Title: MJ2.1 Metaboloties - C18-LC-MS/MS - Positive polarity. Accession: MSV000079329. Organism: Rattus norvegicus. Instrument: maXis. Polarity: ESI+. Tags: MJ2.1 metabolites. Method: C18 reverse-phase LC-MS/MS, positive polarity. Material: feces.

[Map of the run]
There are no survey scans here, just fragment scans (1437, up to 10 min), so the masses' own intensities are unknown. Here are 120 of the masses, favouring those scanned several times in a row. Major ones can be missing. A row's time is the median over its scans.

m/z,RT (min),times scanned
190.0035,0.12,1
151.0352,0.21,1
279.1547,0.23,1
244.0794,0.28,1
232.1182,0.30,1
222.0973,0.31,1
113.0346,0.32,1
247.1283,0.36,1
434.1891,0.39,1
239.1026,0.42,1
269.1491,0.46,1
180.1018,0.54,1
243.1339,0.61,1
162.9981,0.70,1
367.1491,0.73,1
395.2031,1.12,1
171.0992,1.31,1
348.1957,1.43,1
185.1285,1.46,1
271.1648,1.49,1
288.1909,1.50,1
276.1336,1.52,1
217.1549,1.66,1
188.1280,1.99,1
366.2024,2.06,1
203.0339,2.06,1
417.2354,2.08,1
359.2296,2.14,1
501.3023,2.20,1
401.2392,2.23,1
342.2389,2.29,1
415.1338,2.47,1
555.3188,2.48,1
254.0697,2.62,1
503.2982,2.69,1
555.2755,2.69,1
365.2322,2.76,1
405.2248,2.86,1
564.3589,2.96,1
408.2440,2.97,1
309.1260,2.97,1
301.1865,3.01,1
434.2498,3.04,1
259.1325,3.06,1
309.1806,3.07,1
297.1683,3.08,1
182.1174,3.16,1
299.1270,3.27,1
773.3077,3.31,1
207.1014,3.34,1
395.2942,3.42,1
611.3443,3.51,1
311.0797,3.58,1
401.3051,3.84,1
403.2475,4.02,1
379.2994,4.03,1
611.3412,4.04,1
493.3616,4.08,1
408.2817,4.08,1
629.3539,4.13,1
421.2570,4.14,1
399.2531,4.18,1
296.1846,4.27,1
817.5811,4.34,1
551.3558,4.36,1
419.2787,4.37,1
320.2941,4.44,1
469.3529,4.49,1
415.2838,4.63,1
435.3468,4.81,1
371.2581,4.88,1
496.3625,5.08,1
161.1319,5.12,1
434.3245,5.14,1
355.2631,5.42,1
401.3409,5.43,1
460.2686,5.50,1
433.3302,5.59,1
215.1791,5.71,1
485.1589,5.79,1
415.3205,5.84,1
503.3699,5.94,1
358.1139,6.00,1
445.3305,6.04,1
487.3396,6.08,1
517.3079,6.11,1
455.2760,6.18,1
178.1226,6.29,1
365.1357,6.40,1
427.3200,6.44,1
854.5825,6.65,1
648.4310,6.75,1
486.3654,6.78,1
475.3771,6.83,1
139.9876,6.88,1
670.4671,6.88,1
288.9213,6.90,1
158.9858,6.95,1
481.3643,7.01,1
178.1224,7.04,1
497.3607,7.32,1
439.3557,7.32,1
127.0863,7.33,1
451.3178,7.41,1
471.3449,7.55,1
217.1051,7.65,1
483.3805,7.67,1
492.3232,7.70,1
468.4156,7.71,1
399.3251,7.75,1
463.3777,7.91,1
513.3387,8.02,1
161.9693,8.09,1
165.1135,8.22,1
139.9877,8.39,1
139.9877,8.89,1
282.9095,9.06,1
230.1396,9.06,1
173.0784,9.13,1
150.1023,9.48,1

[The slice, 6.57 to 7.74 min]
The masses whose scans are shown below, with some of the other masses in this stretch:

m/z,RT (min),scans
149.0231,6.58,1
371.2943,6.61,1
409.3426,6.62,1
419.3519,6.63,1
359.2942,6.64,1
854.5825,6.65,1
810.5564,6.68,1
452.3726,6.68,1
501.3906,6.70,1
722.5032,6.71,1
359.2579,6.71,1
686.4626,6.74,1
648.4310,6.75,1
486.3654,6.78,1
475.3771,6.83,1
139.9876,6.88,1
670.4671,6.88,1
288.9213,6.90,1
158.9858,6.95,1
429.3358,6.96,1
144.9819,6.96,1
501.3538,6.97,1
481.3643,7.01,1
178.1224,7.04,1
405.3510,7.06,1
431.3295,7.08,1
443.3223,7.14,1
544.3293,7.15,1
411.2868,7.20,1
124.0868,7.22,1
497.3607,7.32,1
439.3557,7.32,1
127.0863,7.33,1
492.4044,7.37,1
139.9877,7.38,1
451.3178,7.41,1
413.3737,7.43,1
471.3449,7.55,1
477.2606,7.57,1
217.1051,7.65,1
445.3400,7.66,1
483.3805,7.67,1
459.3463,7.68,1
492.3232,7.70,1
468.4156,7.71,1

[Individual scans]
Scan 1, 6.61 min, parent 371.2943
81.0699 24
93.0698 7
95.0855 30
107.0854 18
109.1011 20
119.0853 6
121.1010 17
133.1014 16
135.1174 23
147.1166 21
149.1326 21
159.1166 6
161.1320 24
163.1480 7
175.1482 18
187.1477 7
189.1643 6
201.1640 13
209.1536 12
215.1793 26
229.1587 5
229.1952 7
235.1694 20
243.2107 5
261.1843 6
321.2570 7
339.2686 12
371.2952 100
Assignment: The ion is C25H39O2+. Estimated probability 1.00. Likely class: Steroids and steroid derivatives.
Fragment ions: 371.2952: C25H39O2+ precursor | 339.2686: C24H35O+ (CH4O lost) | 321.2570: C24H33+ | 261.1843: C17H25O2+ (C8H14 lost) | 243.2107: C18H27+ (C7H12O2 lost) | 235.1694: C15H23O2+ (C10H16 lost) | 229.1952: C17H25+ (C8H14O2 lost) | 229.1587: C16H21O+ (C9H18O lost) | 215.1793: C16H23+ (C9H16O2 lost) | 209.1536: C13H21O2+ (C12H18 lost) | 201.1640: C15H21+ (C10H18O2 lost) | 189.1643: C14H21+ (C11H18O2 lost) | 187.1477: C14H19+ (C11H20O2 lost) | 175.1482: C13H19+ (C12H20O2 lost) | 163.1480: C12H19+ | 161.1320: C12H17+ | 159.1166: C12H15+ | 149.1326: C11H17+ | 147.1166: C11H15+ | 135.1174: C10H15+ | 133.1014: C10H13+ | 121.1010: C9H13+ | 119.0853: C9H11+ | 109.1011: C8H13+ | 107.0854: C8H11+ | 95.0855: C7H11+ | 93.0698: C7H9+ | 81.0699: C6H9+

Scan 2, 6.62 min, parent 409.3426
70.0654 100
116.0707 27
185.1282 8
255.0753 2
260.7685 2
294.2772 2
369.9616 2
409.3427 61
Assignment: Tentative composition C24H45N2O3+. Estimated probability 0.78.
Fragment ions: 409.3427: C24H45N2O3+ precursor | 185.1282: C9H17N2O2+ | 116.0707: C5H10NO2+ | 70.0654: C4H8N+

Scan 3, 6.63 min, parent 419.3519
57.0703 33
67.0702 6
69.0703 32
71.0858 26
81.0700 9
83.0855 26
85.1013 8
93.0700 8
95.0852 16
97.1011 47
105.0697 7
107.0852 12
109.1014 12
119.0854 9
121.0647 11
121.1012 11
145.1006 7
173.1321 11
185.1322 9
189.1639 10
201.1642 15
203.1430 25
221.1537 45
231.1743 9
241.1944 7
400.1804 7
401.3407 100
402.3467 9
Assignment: The ion is C27H47O3+. Estimated probability 0.99.
Fragment ions: 401.3407: C27H45O2+ (H2O lost) | 231.1743: C16H23O+ (C11H24O2 lost) | 221.1537: C14H21O2+ (C13H26O lost) | 203.1430: C14H19O+ | 201.1642: C15H21+ | 189.1639: C14H21+ | 185.1322: C14H17+ | 173.1321: C13H17+ | 145.1006: C11H13+ | 121.1012: C9H13+ | 121.0647: C8H9O+ | 119.0854: C9H11+ | 109.1014: C8H13+ | 107.0852: C8H11+ | 105.0697: C8H9+ | 97.1011: C7H13+ | 95.0852: C7H11+ | 93.0700: C7H9+ | 85.1013: C6H13+ | 83.0855: C6H11+ | 81.0700: C6H9+ | 71.0858: C5H11+ | 69.0703: C5H9+ | 57.0703: C4H9+

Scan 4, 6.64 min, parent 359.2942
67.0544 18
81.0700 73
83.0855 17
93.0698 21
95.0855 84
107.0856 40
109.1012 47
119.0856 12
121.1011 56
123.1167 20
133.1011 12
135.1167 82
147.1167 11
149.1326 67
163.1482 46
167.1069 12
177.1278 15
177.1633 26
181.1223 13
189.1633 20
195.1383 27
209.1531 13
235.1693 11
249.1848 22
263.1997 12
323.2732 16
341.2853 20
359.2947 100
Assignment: [M+H-H2O]+ of Lithocholic acid (C24H40O3); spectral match. CC(CCC(=O)O)C1CCC2C3CCC4CC(O)CCC4(C)C3CCC12C. (Lipids and lipid-like molecules / Steroids and steroid derivatives).
Fragment ions: 359.2947: C24H39O2+ precursor | 341.2853: C24H37O+ (H2O lost) | 323.2732: C24H35+ (2 H2O lost) | 263.1997: C17H27O2+ (C7H12 lost) | 249.1848: C16H25O2+ (C8H14 lost) | 235.1693: C15H23O2+ (C9H16 lost) | 209.1531: C13H21O2+ (C11H18 lost) | 195.1383: C12H19O2+ (C12H20 lost) | 189.1633: C14H21+ (C10H18O2 lost) | 181.1223: C11H17O2+ (C13H22 lost) | 177.1633: C13H21+ (C11H18O2 lost) | 177.1278: C12H17O+ (C12H22O lost) | 167.1069: C10H15O2+ (C14H24 lost) | 163.1482: C12H19+ (C12H20O2 lost) | 149.1326: C11H17+ | 147.1167: C11H15+ | 135.1167: C10H15+ | 133.1011: C10H13+ | 123.1167: C9H15+ | 121.1011: C9H13+ | 119.0856: C9H11+ | 109.1012: C8H13+ | 107.0856: C8H11+ | 95.0855: C7H11+ | 93.0698: C7H9+ | 83.0855: C6H11+ | 81.0700: C6H9+ | 67.0544: C5H7+

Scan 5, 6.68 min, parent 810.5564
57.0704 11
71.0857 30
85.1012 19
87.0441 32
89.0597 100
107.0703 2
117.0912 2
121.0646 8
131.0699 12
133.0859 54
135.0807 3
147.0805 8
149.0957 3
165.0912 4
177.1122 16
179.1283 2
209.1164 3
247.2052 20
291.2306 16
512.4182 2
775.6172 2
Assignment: C41H80NO14+; most likely C41H76O14 as [M+NH4]+. No structure assigned. Estimated probability 0.93. Likely class: Phenol ethers.
Fragment ions: 291.2306: C19H31O2+ | 247.2052: C17H27O+ | 177.1122: C8H17O4+ | 165.0912: C10H13O2+ | 147.0805: C10H11O+ | 133.0859: C6H13O3+ | 131.0699: C6H11O3+ | 121.0646: C8H9O+ | 89.0597: C4H9O2+ | 87.0441: C4H7O2+ | 85.1012: C6H13+ | 71.0857: C5H11+ | 57.0704: C4H9+
Candidates for C41H76O14 [M+NH4]+, with the chance of each: CCCCCCCCCc1ccc(OCCOCCOCCOCCOCCOCCOCCOCCOCCOCCOCCOCCOCCO)cc1: 46% | CCCCCCC(C)(C)c1ccc(OCCOCCOCCOCCOCCOCCOCCOCCOCCOCCOCCOCCOCCO)cc1: 7% | CCC(C)CCC(CC)c1ccc(OCCOCCOCCOCCOCCOCCOCCOCCOCCOCCOCCOCCOCCO)cc1: 5% | CCCCCC(C)(CC)c1ccc(OCCOCCOCCOCCOCCOCCOCCOCCOCCOCCOCCOCCOCCO)cc1: 4% | other: 38%

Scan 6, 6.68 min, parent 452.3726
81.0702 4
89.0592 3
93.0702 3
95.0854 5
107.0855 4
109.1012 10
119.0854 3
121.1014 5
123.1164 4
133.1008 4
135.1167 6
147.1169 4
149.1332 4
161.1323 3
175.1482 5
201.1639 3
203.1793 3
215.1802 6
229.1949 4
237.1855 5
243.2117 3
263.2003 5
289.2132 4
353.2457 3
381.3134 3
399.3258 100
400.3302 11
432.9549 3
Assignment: C27H50NO4+; most likely C27H46O4 as [M+NH4]+. No structure assigned. Estimated probability 0.91. Likely class: Steroids and steroid derivatives.
Fragment ions: 399.3258: C27H43O2+ (2 H2O + NH3 lost) | 263.2003: C17H27O2+ (C10H23NO2 lost) | 237.1855: C15H25O2+ | 229.1949: C17H25+ | 215.1802: C16H23+ | 175.1482: C13H19+ | 135.1167: C10H15+ | 123.1164: C9H15+ | 121.1014: C9H13+ | 109.1012: C8H13+ | 95.0854: C7H11+ | 81.0702: C6H9+
Candidates for C27H46O4 [M+NH4]+, with the chance of each: 3beta,7beta-Dihydroxy-5beta-cholestan-26-oic acid, CC(CCCC(C)C1CCC2C3C(O)CC4CC(O)CCC4(C)C3CCC12C)C(=O)O: 29% | 3beta,12alpha-Dihydroxy-5beta-cholestan-26-oic acid, CC(CCCC(C)C1CCC2C3CCC4CC(O)CCC4(C)C3CC(O)C12C)C(=O)O: 10% | other: 61%

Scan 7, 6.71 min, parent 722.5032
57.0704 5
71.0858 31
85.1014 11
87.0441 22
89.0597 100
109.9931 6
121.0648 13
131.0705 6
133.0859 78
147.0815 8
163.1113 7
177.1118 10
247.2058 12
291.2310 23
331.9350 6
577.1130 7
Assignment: [M+NH4]+ of C37H68O12; a weak lead is CCCCCCCCCc1ccc(OCCOCCOCCOCCOCCOCCOCCOCCOCCOCCOCCO)cc1 or something close to it. Estimated probability 0.52. Likely class: Phenol ethers.
Fragment ions: 291.2310: C19H31O2+ | 247.2058: C17H27O+ | 177.1118: C8H17O4+ | 163.1113: C11H15O+ | 133.0859: C6H13O3+ | 131.0705: C6H11O3+ | 121.0648: C8H9O+ | 89.0597: C4H9O2+ | 87.0441: C4H7O2+ | 85.1014: C6H13+ | 71.0858: C5H11+ | 57.0704: C4H9+
Candidates for C37H68O12 [M+NH4]+, with the chance of each: CCCCCCCCCc1ccc(OCCOCCOCCOCCOCCOCCOCCOCCOCCOCCOCCO)cc1: 20% | CCCCCCC(C)(C)c1ccc(OCCOCCOCCOCCOCCOCCOCCOCCOCCOCCOCCO)cc1: 11% | CCC(C)CCC(CC)c1ccc(OCCOCCOCCOCCOCCOCCOCCOCCOCCOCCOCCO)cc1: 6% | other: 63%

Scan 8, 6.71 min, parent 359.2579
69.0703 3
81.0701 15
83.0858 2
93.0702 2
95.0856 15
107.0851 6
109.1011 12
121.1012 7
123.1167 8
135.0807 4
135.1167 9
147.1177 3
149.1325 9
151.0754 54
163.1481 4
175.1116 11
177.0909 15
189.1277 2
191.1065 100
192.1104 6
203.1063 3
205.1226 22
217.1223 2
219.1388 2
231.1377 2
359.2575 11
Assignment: The ion is C23H35O3+. Estimated probability 1.00.
Fragment ions: 359.2575: C23H35O3+ precursor | 205.1226: C13H17O2+ (C10H18O lost) | 191.1065: C12H15O2+ (C11H20O lost) | 177.0909: C11H13O2+ (C12H22O lost) | 175.1116: C12H15O+ (C11H20O2 lost) | 151.0754: C9H11O2+ | 149.1325: C11H17+ | 135.1167: C10H15+ | 123.1167: C9H15+ | 121.1012: C9H13+ | 109.1011: C8H13+ | 107.0851: C8H11+ | 95.0856: C7H11+ | 81.0701: C6H9+

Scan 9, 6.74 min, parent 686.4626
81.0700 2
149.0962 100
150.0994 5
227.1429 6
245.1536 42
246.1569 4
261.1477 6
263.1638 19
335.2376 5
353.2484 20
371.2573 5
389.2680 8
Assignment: Tentative composition C40H64NO8+. Estimated probability 0.71.
Fragment ions: 389.2680: C24H37O4+ | 371.2573: C24H35O3+ | 353.2484: C24H33O2+ | 335.2376: C24H31O+ | 263.1638: C16H23O3+ | 261.1477: C16H21O3+ | 245.1536: C16H21O2+ | 227.1429: C16H19O+ | 149.0962: C10H13O+

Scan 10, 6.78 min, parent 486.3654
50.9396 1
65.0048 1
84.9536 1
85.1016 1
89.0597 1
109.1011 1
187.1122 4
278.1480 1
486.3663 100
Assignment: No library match. No formula scored well. By mass alone: 109.1011 C8H13+, 89.0597 C4H9O2+, 85.1016 C6H13+.

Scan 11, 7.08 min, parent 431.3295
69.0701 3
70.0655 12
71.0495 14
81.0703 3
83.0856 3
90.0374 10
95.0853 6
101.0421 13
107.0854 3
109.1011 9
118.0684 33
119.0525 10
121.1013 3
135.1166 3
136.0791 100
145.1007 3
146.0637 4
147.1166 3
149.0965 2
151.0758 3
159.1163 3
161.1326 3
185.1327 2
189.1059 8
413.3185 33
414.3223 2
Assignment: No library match. Ranked ion formulas (unconfirmed): C23H47N2O3S+, score 0.49. Precursor loses H2O to 413.3185. By mass alone: 109.1011 C8H13+, 95.0853 C7H11+, 71.0495 C4H7O+, 70.0655 C4H8N+.

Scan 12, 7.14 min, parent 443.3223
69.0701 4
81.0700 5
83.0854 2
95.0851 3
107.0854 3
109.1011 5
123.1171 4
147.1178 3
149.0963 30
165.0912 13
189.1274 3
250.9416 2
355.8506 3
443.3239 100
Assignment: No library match. No formula scored well. By mass alone: 149.0963 C10H13O+, 123.1171 C9H15+, 109.1011 C8H13+, 107.0854 C8H11+, 95.0851 C7H11+, 83.0854 C6H11+, 81.0700 C6H9+, 69.0701 C5H9+.

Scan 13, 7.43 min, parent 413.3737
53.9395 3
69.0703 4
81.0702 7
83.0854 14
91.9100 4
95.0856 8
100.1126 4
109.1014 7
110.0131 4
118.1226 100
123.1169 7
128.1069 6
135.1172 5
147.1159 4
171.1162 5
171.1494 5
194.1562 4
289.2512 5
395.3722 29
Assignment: C24H49N2O3+; most likely C24H48N2O3 as [M+H]+. No structure assigned. Estimated probability 0.79. Likely class: Carboxylic acids and derivatives.
Fragment ions: 171.1494: C9H19N2O+ | 171.1162: C13H15+ | 135.1172: C10H15+ | 128.1069: C7H14NO+ | 123.1169: C9H15+ | 118.1226: C6H16NO+ | 109.1014: C8H13+ | 100.1126: C6H14N+ | 95.0856: C7H11+ | 83.0854: C6H11+ | 81.0702: C6H9+

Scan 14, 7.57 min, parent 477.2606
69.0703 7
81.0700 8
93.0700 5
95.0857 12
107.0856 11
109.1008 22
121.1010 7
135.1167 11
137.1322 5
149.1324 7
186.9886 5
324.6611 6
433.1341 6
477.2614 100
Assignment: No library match. Ranked ion formulas (unconfirmed): C23H42O8P+, score 0.65; C26H41N2O2S2+, score 0.14; C28H38NaO5+, score 0.08. If right, neutral C23H41O8P, [M+H]+. Under C23H42O8P+: assigned ions: 149.1324 C11H17+, 137.1322 C10H17+, 135.1167 C10H15+, 121.1010 C9H13+, 109.1008 C8H13+, 107.0856 C8H11+, 95.0857 C7H11+, 93.0700 C7H9+, 81.0700 C6H9+, 69.0703 C5H9+.

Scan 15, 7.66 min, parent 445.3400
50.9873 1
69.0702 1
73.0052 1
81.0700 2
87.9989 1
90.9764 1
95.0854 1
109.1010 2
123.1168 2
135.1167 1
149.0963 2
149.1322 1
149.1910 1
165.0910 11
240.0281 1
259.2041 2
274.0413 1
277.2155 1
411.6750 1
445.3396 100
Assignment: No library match. Ranked ion formulas (unconfirmed): C27H45N2O3+, score 0.09. By mass alone: 149.1322 C11H17+, 149.0963 C10H13O+, 135.1167 C10H15+, 123.1168 C9H15+, 109.1010 C8H13+, 95.0854 C7H11+, 81.0700 C6H9+, 69.0702 C5H9+.

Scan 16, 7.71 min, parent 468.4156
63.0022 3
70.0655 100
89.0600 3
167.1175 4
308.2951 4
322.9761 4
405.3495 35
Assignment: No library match. Ranked ion formulas (unconfirmed): C27H54N3O3+, score 0.73. If right, neutral C27H53N3O3, [M+H]+. Under C27H54N3O3+: assigned product ions: 405.3495 C25H45N2O2+, 308.2951 C20H38NO+, 167.1175 C9H15N2O+, 70.0655 C4H8N+.

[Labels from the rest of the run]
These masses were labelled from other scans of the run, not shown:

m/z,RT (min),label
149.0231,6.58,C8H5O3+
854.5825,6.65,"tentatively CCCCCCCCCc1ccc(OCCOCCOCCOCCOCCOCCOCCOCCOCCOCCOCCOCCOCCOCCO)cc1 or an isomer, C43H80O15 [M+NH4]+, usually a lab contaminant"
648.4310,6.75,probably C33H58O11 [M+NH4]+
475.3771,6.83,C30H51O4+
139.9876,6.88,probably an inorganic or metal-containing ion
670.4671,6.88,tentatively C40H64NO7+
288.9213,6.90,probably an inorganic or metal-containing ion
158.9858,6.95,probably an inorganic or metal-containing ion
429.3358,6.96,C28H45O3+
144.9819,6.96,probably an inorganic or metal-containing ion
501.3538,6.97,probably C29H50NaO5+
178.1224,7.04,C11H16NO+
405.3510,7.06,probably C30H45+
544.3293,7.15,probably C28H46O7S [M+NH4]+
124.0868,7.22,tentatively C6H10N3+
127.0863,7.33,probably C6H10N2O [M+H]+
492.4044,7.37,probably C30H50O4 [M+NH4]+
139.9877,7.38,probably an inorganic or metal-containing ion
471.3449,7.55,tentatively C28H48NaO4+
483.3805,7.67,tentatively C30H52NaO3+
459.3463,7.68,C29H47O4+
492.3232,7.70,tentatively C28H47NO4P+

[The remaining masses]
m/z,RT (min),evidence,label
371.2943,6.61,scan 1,C25H39O2+
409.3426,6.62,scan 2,tentatively C24H45N2O3+
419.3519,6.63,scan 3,C27H47O3+
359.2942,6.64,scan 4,"putatively Lithocholic acid, C24H40O3 [M+H-H2O]+"
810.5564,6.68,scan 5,probably C41H76O14 [M+NH4]+
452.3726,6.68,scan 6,probably C27H46O4 [M+NH4]+
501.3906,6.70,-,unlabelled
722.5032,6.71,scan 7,"tentatively CCCCCCCCCc1ccc(OCCOCCOCCOCCOCCOCCOCCOCCOCCOCCOCCO)cc1 or an isomer, C37H68O12 [M+NH4]+, usually a lab contaminant"
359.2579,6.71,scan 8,C23H35O3+
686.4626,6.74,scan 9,tentatively C40H64NO8+
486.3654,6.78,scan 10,unlabelled
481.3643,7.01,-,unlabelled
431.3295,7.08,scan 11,unlabelled
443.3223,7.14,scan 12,unlabelled
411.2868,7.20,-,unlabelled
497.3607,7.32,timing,probably [M+Na]+ of the molecule that gives 492.4044 (C30H50O4)
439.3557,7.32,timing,probably [M+H-2H2O]+ of the molecule that gives 492.4044 (C30H50O4)
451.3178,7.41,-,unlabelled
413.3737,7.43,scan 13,probably C24H48N2O3 [M+H]+
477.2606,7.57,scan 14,unlabelled
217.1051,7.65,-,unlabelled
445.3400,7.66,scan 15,unlabelled
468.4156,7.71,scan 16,unlabelled

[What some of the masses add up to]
- At 7.37 min, 3 masses probably come from one molecule, C30H50O4: 492.4044 [M+NH4]+, 497.3607 [M+Na]+ and 439.3557 [M+H-2H2O]+.